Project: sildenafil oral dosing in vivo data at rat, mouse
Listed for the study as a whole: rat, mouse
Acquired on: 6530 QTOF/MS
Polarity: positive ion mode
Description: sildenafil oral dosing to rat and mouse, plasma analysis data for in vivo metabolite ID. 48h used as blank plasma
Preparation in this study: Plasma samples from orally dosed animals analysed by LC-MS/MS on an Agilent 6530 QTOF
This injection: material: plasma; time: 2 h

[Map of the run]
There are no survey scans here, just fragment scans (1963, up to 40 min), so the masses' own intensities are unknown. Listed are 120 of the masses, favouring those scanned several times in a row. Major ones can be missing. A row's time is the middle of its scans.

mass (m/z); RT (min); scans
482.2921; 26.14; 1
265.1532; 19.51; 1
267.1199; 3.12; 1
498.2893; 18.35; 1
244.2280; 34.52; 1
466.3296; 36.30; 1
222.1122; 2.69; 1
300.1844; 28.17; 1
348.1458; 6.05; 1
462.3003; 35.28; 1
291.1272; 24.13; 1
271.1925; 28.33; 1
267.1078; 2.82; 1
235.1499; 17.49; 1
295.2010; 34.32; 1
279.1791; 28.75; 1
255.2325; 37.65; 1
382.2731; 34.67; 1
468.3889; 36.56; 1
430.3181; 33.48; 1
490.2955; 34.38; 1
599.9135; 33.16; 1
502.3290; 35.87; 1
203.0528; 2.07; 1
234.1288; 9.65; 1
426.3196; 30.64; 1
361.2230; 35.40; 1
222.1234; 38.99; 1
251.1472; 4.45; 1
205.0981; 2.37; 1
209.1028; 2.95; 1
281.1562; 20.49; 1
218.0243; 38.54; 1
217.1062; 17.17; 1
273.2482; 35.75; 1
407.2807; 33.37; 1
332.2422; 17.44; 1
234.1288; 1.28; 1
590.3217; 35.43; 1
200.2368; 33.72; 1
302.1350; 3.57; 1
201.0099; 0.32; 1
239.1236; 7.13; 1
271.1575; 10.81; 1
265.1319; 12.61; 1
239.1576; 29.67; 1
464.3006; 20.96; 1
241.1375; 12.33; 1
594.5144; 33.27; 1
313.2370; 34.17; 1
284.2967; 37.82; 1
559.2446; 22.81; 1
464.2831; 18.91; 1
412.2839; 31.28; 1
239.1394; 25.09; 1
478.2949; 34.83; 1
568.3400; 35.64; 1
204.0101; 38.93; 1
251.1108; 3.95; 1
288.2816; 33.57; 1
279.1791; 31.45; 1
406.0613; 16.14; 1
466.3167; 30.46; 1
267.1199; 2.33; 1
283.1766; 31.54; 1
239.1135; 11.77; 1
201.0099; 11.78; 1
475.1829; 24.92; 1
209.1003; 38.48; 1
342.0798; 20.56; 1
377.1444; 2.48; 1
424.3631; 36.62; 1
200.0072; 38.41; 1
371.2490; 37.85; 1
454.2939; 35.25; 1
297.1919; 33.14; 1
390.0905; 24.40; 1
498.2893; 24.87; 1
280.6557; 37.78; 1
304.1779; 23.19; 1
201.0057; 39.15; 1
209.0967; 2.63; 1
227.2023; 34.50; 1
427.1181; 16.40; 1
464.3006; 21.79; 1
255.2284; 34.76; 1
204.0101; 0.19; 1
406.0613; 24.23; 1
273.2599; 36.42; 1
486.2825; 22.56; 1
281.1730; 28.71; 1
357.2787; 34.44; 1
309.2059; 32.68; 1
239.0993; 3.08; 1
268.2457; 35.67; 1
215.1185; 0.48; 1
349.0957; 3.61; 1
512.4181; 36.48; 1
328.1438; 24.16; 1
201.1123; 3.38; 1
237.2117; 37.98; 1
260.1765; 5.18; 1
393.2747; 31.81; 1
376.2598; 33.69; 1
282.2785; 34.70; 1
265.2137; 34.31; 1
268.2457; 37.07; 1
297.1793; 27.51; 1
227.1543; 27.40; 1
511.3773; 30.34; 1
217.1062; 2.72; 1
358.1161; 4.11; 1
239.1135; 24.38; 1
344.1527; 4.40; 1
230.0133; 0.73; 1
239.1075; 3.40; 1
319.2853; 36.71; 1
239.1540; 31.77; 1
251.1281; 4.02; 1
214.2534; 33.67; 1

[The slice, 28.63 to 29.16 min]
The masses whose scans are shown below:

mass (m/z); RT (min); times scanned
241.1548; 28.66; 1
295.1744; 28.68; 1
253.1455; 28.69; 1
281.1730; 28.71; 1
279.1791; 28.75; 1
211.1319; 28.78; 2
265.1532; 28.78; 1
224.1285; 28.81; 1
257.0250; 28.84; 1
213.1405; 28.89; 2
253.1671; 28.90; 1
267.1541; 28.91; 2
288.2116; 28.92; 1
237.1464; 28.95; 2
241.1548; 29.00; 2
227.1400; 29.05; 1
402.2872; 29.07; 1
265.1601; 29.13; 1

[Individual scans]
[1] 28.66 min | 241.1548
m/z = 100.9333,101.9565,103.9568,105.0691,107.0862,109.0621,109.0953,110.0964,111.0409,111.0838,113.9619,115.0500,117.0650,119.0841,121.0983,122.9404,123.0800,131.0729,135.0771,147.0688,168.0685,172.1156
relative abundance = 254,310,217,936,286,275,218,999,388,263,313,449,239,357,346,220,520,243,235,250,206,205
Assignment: Ion C12H21N2O3+, likely [M+H]+ of C12H20N2O3; structure open.

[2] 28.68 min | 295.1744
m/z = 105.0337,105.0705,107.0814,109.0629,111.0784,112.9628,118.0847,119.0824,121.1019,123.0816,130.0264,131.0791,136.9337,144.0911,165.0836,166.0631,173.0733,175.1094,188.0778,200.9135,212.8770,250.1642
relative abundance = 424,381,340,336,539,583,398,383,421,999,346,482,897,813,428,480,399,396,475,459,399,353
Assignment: Fragments with one fitting formula: 121.1019 C9H13+, 107.0814 C3H11N2O2+, 105.0705 C8H9+.

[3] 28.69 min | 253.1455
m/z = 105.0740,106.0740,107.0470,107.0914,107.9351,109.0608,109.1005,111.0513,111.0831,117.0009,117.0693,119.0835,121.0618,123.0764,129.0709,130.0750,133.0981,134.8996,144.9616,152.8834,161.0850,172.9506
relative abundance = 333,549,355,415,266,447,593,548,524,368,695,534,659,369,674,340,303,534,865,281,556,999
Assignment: Tentative composition C14H21O4+. This spectrum alone may not be enough to confirm it. Some main peaks are unassigned, so the spectrum may be mixed.

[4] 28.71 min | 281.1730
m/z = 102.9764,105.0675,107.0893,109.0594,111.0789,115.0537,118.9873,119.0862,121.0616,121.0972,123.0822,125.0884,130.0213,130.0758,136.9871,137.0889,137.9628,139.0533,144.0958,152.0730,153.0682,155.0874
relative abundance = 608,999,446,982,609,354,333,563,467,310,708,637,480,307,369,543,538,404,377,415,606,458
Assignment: Tentative composition C14H26NaO4+. Some main peaks are unassigned, so the spectrum may be mixed.

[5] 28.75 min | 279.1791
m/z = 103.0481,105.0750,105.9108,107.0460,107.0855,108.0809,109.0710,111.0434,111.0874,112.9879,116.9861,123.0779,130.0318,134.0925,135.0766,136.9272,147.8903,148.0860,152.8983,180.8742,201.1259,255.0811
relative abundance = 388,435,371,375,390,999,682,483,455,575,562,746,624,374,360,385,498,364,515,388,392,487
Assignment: Fragments with one fitting formula: 108.0809 C7H10N+, 107.0855 C8H11+.

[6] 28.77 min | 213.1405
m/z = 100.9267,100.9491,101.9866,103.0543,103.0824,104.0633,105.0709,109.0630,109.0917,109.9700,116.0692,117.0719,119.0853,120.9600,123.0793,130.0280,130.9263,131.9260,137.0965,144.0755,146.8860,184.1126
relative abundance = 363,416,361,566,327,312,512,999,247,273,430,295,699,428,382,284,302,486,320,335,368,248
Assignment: Fragments with one fitting formula: 105.0709 C8H9+, 103.0543 C8H7+.

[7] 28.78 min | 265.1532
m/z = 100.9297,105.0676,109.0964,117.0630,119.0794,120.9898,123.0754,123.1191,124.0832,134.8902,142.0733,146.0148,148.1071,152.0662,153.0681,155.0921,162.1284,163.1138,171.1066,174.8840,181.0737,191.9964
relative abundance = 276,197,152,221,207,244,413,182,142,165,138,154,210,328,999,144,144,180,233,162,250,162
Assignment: No confident match or formula.

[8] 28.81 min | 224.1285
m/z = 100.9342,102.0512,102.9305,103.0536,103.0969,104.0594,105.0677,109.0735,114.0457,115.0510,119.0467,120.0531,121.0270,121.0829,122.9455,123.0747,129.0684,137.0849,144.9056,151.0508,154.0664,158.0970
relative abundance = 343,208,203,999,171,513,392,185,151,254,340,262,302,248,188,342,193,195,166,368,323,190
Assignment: Tentative composition C12H18NO3+. Some main peaks are unassigned, so the spectrum may be mixed.

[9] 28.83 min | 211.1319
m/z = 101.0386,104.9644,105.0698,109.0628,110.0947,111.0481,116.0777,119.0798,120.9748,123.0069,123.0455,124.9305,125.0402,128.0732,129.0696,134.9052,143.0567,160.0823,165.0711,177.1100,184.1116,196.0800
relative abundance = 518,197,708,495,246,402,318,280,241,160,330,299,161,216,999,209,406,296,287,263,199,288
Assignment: Fragments with one fitting formula: 105.0698 C8H9+.

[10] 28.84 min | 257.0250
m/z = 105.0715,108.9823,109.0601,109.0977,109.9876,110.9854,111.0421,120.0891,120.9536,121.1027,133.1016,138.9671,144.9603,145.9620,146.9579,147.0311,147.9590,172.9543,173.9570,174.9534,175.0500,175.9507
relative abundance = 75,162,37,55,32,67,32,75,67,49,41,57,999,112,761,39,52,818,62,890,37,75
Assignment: Reads as inorganic or metal-containing ion.

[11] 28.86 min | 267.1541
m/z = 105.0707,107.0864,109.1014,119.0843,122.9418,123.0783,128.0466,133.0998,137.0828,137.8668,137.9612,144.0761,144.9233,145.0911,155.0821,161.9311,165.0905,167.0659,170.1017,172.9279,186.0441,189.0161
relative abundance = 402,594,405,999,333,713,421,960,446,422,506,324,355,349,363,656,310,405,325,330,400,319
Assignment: Fragments with one fitting formula: 144.0761 C5H10N3O2+, 109.1014 C8H13+, 107.0864 C8H11+, 105.0707 C8H9+.

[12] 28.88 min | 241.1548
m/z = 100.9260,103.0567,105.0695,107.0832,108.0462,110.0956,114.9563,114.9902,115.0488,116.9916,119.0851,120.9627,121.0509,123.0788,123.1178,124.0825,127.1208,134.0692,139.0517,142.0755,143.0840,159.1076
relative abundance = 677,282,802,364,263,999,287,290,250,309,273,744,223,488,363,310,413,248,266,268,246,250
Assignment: Tentative composition C12H21N2O3+. This scan alone may not settle the call. Some main peaks are unassigned, so the spectrum may be mixed.

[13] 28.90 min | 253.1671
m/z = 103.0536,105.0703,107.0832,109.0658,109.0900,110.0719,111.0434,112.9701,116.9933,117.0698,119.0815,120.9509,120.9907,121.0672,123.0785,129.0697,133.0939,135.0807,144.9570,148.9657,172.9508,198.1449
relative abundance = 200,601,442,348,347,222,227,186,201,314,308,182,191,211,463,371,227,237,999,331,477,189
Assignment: Fragments with one fitting formula: 129.0697 C10H9+, 119.0815 C4H11N2O2+, 117.0698 C9H9+, 105.0703 C8H9+, 103.0536 C8H7+.

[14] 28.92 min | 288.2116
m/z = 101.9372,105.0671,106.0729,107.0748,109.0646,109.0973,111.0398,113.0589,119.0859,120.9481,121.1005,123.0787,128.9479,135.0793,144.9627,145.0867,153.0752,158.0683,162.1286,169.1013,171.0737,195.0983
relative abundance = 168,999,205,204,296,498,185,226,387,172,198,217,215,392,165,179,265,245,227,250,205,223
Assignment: No annotation.

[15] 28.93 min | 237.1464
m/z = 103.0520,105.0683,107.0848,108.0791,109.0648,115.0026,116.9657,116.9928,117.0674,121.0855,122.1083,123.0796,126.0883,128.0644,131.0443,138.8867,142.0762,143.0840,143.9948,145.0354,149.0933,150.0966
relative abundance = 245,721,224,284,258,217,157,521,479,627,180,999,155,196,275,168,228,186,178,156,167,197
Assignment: Fragments with one fitting formula: 121.0855 C5H13O3+, 107.0848 C8H11+.

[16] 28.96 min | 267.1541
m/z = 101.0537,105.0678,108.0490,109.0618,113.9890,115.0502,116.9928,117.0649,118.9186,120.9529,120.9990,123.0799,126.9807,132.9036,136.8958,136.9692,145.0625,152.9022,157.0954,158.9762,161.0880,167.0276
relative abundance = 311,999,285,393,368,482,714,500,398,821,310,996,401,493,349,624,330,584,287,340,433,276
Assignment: Fragments with one fitting formula: 117.0649 C4H9N2O2+.

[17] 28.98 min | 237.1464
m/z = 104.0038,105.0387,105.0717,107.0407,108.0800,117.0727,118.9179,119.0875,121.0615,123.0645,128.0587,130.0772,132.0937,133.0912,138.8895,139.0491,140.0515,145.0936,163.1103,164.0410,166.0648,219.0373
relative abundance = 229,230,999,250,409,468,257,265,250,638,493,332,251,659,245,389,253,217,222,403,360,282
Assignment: Unknown.

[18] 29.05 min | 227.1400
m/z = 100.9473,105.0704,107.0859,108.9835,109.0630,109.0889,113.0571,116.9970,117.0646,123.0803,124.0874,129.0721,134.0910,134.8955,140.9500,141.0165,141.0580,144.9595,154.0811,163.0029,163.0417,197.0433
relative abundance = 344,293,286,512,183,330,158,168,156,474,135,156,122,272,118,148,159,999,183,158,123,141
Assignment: Fragments with one fitting formula: 107.0859 C8H11+, 105.0704 C8H9+.

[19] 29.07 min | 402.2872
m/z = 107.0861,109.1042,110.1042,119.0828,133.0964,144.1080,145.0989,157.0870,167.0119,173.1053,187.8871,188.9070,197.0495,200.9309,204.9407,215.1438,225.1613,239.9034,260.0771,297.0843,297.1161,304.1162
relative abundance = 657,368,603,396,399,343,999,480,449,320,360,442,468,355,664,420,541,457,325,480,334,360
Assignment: Fragments with one fitting formula: 157.0870 C8H13O3+, 133.0964 C5H13N2O2+, 107.0861 C8H11+.

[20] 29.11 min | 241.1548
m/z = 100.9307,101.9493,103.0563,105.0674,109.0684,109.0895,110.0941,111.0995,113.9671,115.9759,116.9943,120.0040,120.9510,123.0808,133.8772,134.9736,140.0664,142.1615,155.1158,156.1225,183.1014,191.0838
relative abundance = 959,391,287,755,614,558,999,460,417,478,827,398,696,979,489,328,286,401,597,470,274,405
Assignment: Tentative composition C12H21N2O3+. This scan alone may not settle the call. Some main peaks are unassigned, so the spectrum may be mixed.

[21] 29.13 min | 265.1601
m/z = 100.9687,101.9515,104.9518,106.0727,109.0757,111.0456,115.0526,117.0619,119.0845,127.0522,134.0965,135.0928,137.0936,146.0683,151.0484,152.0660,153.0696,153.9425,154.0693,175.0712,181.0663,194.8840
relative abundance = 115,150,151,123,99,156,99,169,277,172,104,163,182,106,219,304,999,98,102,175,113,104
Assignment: No annotation.

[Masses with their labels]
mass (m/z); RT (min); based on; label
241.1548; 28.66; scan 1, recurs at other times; probably C12H20N2O3 [M+H]+ (perhaps background, or a peak's tail)
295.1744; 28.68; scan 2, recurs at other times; unlabelled (perhaps background, or a peak's tail)
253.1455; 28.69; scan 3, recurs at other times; tentatively C14H21O4+ (the spectrum may be mixed) (perhaps background, or a peak's tail)
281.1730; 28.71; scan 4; tentatively C14H26NaO4+ (the spectrum may be mixed)
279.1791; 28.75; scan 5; unlabelled
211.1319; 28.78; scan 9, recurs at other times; unlabelled (perhaps background, or a peak's tail)
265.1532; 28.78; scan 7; unlabelled
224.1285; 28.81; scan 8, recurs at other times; tentatively C12H18NO3+ (the spectrum may be mixed) (perhaps background, or a peak's tail)
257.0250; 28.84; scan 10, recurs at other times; probably an inorganic or metal-containing ion (perhaps background, or a peak's tail)
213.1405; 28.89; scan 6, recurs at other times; unlabelled (perhaps background, or a peak's tail)
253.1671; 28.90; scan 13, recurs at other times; unlabelled (perhaps background, or a peak's tail)
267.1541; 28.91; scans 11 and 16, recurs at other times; unlabelled (perhaps background, or a peak's tail)
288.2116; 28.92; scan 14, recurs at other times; unlabelled (perhaps background, or a peak's tail)
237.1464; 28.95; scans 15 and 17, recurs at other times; unlabelled (perhaps background, or a peak's tail)
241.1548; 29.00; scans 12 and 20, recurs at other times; tentatively C12H21N2O3+ (the spectrum may be mixed) (perhaps background, or a peak's tail)
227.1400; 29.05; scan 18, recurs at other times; unlabelled (perhaps background, or a peak's tail)
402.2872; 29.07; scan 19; unlabelled
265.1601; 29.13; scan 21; unlabelled